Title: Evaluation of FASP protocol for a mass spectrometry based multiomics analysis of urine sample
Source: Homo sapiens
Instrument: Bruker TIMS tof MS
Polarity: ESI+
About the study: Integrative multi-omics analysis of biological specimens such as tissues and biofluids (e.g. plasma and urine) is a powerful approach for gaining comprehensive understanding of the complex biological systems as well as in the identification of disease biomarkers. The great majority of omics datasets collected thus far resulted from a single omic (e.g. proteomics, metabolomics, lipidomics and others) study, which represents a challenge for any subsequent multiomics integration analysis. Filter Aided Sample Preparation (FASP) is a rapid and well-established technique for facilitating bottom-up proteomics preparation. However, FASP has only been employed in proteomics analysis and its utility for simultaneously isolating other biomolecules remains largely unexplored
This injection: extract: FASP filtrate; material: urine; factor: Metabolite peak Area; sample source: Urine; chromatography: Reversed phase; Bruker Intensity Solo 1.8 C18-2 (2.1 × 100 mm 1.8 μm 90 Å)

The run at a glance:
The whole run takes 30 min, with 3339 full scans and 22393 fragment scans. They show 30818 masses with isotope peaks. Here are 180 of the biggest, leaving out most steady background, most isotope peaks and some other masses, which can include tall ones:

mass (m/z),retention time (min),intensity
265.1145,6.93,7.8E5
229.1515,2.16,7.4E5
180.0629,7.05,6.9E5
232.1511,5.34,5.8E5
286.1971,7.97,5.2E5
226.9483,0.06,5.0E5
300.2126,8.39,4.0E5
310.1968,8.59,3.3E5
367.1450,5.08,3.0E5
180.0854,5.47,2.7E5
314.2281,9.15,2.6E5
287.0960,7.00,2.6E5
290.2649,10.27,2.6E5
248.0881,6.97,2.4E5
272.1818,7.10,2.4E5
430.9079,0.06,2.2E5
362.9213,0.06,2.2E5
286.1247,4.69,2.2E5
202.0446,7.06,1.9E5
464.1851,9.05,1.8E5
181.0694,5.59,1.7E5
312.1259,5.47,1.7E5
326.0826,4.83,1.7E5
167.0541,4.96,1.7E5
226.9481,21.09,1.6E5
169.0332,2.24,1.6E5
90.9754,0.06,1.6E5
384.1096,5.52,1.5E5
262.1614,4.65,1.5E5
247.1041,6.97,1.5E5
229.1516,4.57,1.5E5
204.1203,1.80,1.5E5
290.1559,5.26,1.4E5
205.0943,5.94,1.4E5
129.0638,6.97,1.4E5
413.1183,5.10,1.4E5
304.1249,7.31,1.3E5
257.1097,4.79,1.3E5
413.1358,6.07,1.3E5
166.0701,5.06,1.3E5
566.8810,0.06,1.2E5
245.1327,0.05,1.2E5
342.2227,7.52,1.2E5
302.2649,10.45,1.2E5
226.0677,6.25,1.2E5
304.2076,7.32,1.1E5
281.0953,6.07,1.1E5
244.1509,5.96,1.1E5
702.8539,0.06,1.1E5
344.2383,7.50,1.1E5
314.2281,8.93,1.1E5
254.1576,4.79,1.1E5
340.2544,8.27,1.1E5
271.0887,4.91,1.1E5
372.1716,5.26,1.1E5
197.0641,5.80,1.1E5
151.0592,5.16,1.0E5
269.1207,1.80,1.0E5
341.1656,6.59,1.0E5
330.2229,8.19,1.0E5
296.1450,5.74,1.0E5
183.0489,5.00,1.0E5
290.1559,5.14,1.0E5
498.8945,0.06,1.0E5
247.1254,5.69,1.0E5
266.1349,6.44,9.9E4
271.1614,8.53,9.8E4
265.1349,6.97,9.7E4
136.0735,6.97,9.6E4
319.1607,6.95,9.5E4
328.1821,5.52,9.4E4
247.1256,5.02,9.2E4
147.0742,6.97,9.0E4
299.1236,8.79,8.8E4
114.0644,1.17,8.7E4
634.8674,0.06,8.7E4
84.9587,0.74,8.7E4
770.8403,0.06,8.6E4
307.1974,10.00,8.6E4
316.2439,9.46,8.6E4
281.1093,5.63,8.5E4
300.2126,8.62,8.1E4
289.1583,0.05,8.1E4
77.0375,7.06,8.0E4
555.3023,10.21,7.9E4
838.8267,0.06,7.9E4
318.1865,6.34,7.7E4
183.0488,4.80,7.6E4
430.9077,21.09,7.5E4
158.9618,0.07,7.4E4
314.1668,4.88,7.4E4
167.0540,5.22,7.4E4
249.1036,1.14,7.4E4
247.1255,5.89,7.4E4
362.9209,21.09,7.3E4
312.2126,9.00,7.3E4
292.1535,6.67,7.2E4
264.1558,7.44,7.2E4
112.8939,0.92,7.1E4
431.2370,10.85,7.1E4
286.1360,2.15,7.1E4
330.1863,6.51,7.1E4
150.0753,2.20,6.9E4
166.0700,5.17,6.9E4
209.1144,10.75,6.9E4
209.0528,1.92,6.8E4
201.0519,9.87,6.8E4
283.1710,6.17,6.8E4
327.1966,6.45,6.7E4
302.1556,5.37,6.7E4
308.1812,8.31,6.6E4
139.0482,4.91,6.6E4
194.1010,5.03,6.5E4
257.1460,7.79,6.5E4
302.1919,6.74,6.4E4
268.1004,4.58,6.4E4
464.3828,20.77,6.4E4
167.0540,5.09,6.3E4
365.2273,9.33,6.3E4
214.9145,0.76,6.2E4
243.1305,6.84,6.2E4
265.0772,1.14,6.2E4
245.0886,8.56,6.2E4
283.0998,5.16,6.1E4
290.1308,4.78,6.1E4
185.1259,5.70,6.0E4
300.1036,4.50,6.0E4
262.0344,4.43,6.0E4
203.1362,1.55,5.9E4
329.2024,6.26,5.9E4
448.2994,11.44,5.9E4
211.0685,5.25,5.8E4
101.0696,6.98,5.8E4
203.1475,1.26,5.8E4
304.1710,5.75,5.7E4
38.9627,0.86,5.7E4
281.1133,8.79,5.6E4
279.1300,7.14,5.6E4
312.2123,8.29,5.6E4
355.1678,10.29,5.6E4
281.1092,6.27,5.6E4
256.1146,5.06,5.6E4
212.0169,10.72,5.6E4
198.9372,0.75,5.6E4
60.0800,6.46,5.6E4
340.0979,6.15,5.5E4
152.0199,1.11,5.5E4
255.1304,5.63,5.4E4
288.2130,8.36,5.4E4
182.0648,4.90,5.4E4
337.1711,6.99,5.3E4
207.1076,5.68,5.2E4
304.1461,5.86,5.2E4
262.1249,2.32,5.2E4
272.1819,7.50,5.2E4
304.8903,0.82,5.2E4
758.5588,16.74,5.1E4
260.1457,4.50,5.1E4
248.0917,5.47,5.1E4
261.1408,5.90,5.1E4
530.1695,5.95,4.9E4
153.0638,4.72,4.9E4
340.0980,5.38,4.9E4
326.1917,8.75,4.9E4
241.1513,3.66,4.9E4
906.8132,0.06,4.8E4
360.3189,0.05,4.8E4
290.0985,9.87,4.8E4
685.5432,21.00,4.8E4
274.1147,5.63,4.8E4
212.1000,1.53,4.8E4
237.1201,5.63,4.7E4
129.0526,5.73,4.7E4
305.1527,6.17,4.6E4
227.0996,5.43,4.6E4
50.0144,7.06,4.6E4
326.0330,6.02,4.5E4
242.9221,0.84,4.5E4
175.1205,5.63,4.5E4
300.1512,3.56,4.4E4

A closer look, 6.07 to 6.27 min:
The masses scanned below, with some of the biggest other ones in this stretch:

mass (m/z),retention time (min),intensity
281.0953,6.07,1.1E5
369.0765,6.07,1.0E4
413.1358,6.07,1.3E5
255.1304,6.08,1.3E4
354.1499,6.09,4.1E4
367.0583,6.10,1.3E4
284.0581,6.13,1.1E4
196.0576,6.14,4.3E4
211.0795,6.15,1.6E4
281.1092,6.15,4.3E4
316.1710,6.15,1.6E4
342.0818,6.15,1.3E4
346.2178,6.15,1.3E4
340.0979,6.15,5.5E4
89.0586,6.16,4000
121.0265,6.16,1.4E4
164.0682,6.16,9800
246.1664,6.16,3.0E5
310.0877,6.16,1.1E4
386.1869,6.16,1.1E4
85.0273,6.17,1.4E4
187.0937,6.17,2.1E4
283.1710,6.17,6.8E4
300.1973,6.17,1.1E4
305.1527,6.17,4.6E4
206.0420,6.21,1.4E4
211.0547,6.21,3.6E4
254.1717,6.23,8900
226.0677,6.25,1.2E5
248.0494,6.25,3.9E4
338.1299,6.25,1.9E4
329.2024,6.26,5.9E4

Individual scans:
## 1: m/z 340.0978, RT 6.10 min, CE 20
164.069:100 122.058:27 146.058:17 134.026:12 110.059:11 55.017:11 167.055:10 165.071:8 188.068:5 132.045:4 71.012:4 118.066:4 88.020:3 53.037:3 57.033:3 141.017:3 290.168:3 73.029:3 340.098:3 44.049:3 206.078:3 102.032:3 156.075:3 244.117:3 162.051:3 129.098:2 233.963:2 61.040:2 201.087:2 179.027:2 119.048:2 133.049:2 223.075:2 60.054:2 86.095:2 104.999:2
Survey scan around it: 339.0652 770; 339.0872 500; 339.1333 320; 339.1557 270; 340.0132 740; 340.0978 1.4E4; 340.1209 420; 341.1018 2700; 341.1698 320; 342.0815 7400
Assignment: C15H18NO8+; most likely C15H17NO8 as [M+H]+. No structure assigned. Likely class: Organooxygen compounds.
Chance of each structure for C15H17NO8 [M+H]+:
  O=C1CCc2cc(OC3OC(C(=O)O)C(O)C(O)C3O)ccc2N1 (0.18)
  C=CC(=O)Nc1ccc(OC2OC(C(=O)O)C(O)C(O)C2O)cc1 (0.06)
  O=C1CCc2ccc(OC3OC(C(=O)O)C(O)C(O)C3O)cc2N1 (in silico) (0.03)
  not listed (0.73)
Assigned peaks:
  m/z 55.017 C3H3O+
  m/z 110.059 C6H8NO+
  m/z 122.058 C7H8NO+
  m/z 132.045 C8H6NO+
  m/z 146.058 C9H8NO+
  m/z 164.069 C9H10NO2+
  m/z 167.055 C5H11O6+
  m/z 188.068 C11H10NO2+
  m/z 340.098 C15H18NO8+ precursor

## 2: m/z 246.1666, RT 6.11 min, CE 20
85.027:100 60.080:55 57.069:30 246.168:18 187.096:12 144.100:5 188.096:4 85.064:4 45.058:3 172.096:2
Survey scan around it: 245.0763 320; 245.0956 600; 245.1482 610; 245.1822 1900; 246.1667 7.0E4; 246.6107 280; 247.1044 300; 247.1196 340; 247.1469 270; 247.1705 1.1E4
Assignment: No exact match. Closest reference: CAR 4:0 ([M]+ 232.1543), shifted by +14.0157 (+CH2). That gives C12H24NO4+. Reads as one more CH2 (methylated form or homolog). The scaffold is a hypothesis.
Assigned peaks:
  m/z 57.069 C4H9+
  m/z 60.080 C3H10N+
  m/z 85.027 C4H5O2+
  m/z 85.064 C5H9O+
  m/z 144.100 C7H14NO2+
  m/z 187.096 C9H15O4+ loss of C3H9N
  m/z 246.168 C12H24NO4+ precursor

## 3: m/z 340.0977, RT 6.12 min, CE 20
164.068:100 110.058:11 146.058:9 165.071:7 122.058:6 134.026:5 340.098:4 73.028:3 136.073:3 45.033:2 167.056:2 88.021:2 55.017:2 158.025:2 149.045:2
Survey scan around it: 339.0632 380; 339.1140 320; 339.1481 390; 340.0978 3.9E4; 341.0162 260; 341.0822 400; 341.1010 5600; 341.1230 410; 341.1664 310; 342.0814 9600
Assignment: C15H18NO8+; most likely C15H17NO8 as [M+H]+. No structure assigned. Likely class: Organooxygen compounds.
Chance of each structure for C15H17NO8 [M+H]+:
  O=C1CCc2cc(OC3OC(C(=O)O)C(O)C(O)C3O)ccc2N1 (0.18)
  C=CC(=O)Nc1ccc(OC2OC(C(=O)O)C(O)C(O)C2O)cc1 (0.06)
  O=C1CCc2ccc(OC3OC(C(=O)O)C(O)C(O)C3O)cc2N1 (in silico) (0.03)
  not listed (0.73)
Assigned peaks:
  m/z 110.058 C6H8NO+
  m/z 122.058 C7H8NO+
  m/z 146.058 C9H8NO+
  m/z 164.068 C9H10NO2+
  m/z 340.098 C15H18NO8+ precursor

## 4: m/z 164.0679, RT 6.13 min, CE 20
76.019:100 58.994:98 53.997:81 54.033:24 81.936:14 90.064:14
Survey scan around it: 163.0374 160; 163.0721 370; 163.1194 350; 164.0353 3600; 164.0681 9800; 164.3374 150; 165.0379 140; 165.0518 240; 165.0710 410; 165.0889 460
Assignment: Elutes with scan 1, whose fragments include this mass, so it may be a piece formed before the scan. From this scan alone: Composition C9H10NO2+; not identified further. Possibly formed in the source.
Assigned peaks:
  m/z 53.997 C2NO+
  m/z 54.033 C3H4N+

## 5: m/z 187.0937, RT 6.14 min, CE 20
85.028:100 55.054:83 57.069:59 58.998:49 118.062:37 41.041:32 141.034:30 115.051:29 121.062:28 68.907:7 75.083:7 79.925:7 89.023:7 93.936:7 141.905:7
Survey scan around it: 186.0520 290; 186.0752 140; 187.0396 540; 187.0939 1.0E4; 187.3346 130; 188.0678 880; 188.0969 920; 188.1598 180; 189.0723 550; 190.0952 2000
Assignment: Composition C9H15O4+; not identified further. A better scan would help confirm this.
Assigned peaks:
  m/z 55.054 C4H7+
  m/z 57.069 C4H9+
  m/z 85.028 C4H5O2+
  m/z 89.023 C3H5O3+ loss of C6H10O

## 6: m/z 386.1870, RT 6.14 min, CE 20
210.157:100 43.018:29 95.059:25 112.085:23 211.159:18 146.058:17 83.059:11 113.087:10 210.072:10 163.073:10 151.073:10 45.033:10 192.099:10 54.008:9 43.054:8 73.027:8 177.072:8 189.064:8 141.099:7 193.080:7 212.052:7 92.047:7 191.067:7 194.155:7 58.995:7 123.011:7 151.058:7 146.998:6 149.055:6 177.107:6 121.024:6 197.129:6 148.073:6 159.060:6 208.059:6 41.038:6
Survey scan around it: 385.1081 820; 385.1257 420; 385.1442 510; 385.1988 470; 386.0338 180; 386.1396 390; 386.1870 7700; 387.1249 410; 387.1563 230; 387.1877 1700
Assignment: C17H28N3O7+; most likely C17H27N3O7 as [M+H]+. No structure assigned. Likely class: Organooxygen compounds. A better scan would help confirm this.
Chance of each structure for C17H27N3O7 [M+H]+:
  CCCCCC(=O)NCCc1cncn1C1OC(C(=O)O)C(O)C(O)C1O (in silico) (0.15)
  not listed (0.85)
Assigned peaks:
  m/z 41.038 C3H5+
  m/z 43.018 C2H3O+
  m/z 43.054 C3H7+
  m/z 45.033 C2H5O+
  m/z 73.027 C3H5O2+
  m/z 83.059 C4H7N2+
  m/z 95.059 C5H7N2+
  m/z 112.085 C5H10N3+
  m/z 121.024 C2H5N2O4+
  m/z 146.058 C9H8NO+
  m/z 149.055 C4H9N2O4+
  m/z 189.064 C10H9N2O2+
  m/z 193.080 C6H13N2O5+
  m/z 194.155 C12H20NO+
  m/z 208.059 C10H10NO4+
  m/z 210.072 C5H12N3O6+
  m/z 210.157 C11H20N3O+

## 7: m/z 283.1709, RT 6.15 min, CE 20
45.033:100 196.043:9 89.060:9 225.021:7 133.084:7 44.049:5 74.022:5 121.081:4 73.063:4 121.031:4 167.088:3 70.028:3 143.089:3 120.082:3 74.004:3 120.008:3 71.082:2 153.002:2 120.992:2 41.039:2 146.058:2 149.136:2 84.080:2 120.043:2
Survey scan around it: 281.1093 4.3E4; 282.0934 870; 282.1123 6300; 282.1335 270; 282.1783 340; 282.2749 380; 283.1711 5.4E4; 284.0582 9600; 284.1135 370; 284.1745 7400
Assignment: Tentatively Hexaethylene glycol, OCCOCCOCCOCCOCCOCCO (C12H26O7, [M+H]+). Likely class: Organooxygen compounds. A better scan would help confirm this.
Chance of each structure for C12H26O7 [M+H]+:
  Hexaethylene glycol, OCCOCCOCCOCCOCCOCCO (0.68)
  not listed (0.32)
Assigned peaks:
  m/z 45.033 C2H5O+
  m/z 73.063 C4H9O+
  m/z 89.060 C4H9O2+
  m/z 133.084 C6H13O3+

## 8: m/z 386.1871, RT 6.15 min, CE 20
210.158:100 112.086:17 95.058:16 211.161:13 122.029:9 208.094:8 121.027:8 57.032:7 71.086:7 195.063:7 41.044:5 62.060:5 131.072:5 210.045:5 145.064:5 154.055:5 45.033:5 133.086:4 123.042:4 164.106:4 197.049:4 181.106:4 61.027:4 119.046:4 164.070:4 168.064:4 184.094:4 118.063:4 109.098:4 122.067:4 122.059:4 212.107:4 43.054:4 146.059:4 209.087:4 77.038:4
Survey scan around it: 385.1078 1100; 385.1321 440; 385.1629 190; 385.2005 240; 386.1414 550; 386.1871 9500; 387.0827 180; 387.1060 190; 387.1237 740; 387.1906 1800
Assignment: C17H28N3O7+; most likely C17H27N3O7 as [M+H]+. No structure assigned. Likely class: Organooxygen compounds. A better scan would help confirm this.
Chance of each structure for C17H27N3O7 [M+H]+:
  CCCCCC(=O)NCCc1cncn1C1OC(C(=O)O)C(O)C(O)C1O (in silico) (0.15)
  not listed (0.85)
Assigned peaks:
  m/z 45.033 C2H5O+
  m/z 61.027 C2H5O2+
  m/z 62.060 C2H8NO+
  m/z 71.086 C5H11+
  m/z 95.058 C5H7N2+
  m/z 112.086 C5H10N3+
  m/z 119.046 C3H7N2O3+
  m/z 121.027 C7H5O2+
  m/z 133.086 C6H13O3+
  m/z 145.064 C10H9O+
  m/z 164.070 C9H10NO2+
  m/z 164.106 C10H14NO+
  m/z 168.064 C8H10NO3+
  m/z 181.106 C7H17O5+
  m/z 195.063 C10H11O4+
  m/z 210.158 C11H20N3O+

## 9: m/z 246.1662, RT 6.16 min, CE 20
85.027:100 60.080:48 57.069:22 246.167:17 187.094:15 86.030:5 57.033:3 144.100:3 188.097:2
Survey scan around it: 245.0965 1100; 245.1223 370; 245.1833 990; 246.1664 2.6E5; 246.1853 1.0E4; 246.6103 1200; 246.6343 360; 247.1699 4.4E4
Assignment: Composition C12H24NO4+; not identified further. A better scan would help confirm this.
Assigned peaks:
  m/z 57.069 C4H9+
  m/z 60.080 C3H10N+
  m/z 85.027 C4H5O2+
  m/z 187.094 C9H15O4+ loss of C3H9N
  m/z 246.167 C12H24NO4+ precursor

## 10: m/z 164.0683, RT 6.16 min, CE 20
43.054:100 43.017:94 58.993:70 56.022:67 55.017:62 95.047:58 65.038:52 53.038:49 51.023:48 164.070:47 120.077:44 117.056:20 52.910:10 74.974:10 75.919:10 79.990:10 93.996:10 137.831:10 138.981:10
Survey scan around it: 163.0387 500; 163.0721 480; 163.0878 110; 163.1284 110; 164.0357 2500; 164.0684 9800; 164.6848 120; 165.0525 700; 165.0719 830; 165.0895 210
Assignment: Comes out with scan 1, whose fragments include this mass, so it may be a piece formed before the scan. From this scan alone: Ion formula probably C9H10NO2+. A better scan would help confirm this.
Assigned peaks:
  m/z 43.017 C2H3O+
  m/z 43.054 C3H7+
  m/z 51.023 C4H3+
  m/z 53.038 C4H5+
  m/z 55.017 C3H3O+
  m/z 65.038 C5H5+ loss of C4H5NO2
  m/z 95.047 C6H7O+ loss of C3H3NO
  m/z 164.070 C9H10NO2+ precursor

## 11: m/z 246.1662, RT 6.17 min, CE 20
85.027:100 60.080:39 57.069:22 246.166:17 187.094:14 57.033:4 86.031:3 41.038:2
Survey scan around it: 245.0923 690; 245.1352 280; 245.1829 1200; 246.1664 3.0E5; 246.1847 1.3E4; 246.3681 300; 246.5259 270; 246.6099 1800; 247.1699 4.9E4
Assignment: Composition C12H24NO4+; not identified further. A better scan would help confirm this.
Assigned peaks:
  m/z 57.069 C4H9+
  m/z 60.080 C3H10N+
  m/z 85.027 C4H5O2+
  m/z 187.094 C9H15O4+ loss of C3H9N
  m/z 246.166 C12H24NO4+ precursor

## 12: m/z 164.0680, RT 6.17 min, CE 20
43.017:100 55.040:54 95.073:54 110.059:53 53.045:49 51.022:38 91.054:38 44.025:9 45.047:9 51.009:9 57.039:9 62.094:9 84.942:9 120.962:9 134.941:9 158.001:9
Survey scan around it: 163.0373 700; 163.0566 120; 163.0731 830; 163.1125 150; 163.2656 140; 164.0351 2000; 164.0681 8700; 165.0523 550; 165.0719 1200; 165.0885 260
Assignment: Elutes with scan 1, whose fragments include this mass, so it may be a piece broken off in the ion source. From this scan alone: Composition C9H10NO2+; not identified further. A better scan would help confirm this.
Assigned peaks:
  m/z 43.017 C2H3O+
  m/z 51.022 C4H3+
  m/z 91.054 C7H7+ loss of C2H3NO2
  m/z 110.059 C6H8NO+ loss of C3H2O

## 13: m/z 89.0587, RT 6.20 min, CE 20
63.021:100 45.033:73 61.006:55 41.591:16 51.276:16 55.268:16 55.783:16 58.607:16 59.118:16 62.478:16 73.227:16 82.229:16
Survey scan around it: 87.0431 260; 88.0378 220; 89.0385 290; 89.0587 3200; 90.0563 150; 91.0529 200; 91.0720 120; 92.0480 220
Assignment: Ion formula probably C4H9O2+. Possibly formed in the source. Some main peaks are unassigned, so the spectrum may be mixed.

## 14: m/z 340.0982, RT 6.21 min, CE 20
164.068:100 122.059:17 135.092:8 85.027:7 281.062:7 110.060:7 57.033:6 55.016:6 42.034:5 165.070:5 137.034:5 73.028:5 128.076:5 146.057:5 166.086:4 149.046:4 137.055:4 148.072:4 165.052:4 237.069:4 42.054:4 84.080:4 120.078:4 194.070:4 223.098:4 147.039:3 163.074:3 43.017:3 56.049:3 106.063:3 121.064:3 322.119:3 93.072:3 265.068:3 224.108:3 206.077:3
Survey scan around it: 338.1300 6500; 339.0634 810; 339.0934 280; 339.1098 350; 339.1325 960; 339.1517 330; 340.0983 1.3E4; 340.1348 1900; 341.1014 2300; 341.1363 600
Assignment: Ion formula probably C15H18NO8+.
Chance of each structure for C15H17NO8 [M+H]+:
  C=CC(=O)Nc1ccc(OC2OC(C(=O)O)C(O)C(O)C2O)cc1 (0.14)
  O=C1CCc2cc(OC3OC(C(=O)O)C(O)C(O)C3O)ccc2N1 (0.04)
  not listed (0.82)
Assigned peaks:
  m/z 42.034 C2H4N+
  m/z 55.016 C3H3O+
  m/z 57.033 C3H5O+
  m/z 73.028 C3H5O2+
  m/z 85.027 C4H5O2+
  m/z 110.060 C6H8NO+
  m/z 122.059 C7H8NO+
  m/z 166.086 C9H12NO2+
  m/z 281.062 C13H13O7+ loss of C2H5NO

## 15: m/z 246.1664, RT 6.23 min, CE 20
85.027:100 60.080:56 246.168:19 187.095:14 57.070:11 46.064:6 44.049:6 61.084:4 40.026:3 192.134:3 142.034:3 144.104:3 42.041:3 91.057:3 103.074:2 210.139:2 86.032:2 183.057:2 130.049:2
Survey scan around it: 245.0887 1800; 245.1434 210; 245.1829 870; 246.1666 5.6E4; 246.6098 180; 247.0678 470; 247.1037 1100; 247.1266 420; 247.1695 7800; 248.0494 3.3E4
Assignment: Composition C12H24NO4+; not identified further. A better scan would help confirm this.
Assigned peaks:
  m/z 44.049 C2H6N+
  m/z 46.064 C2H8N+
  m/z 57.070 C4H9+
  m/z 60.080 C3H10N+
  m/z 85.027 C4H5O2+
  m/z 187.095 C9H15O4+ loss of C3H9N
  m/z 246.168 C12H24NO4+ precursor

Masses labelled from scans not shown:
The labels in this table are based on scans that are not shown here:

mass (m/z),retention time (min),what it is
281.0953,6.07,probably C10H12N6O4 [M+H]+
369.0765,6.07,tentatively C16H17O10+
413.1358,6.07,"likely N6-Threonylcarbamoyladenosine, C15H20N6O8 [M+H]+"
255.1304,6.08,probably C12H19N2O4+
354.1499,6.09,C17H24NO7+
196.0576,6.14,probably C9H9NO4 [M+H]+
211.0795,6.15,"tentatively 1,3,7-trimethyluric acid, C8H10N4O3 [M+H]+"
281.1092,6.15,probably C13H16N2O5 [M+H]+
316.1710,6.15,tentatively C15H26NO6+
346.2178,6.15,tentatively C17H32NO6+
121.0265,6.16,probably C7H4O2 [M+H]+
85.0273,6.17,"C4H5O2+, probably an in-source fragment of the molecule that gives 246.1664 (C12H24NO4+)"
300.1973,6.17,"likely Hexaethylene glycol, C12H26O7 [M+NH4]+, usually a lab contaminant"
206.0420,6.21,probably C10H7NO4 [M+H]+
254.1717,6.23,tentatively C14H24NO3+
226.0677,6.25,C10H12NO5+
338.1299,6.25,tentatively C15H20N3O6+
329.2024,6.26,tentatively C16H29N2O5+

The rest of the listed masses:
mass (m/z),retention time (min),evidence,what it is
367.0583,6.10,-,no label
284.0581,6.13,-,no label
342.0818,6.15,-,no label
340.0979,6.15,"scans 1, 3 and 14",probably C15H17NO8 [M+H]+
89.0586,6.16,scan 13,tentatively C4H9O2+ (the spectrum may be mixed)
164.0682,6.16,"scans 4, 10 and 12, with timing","C9H10NO2+, probably an in-source fragment of the molecule that gives 340.0979 (C15H17NO8)"
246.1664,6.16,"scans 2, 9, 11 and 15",C12H24NO4+
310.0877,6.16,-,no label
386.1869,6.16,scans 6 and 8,probably C17H27N3O7 [M+H]+
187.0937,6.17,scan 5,probably C9H15O4+
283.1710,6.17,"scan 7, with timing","probably [M+H]+ of the molecule that gives 300.1973 (likely Hexaethylene glycol), usually a lab contaminant"
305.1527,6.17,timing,"probably [M+Na]+ of the molecule that gives 300.1973 (likely Hexaethylene glycol), usually a lab contaminant"
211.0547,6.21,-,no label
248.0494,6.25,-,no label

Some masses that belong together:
- At 6.15 min, 2 masses probably come from one molecule, C15H17NO8: 340.0979 [M+H]+ and 164.0682 fragment.
- At 6.17 min, 3 masses probably come from one molecule, likely Hexaethylene glycol (C12H26O7), usually a lab contaminant: 300.1973 [M+NH4]+, 283.1710 [M+H]+ and 305.1527 [M+Na]+.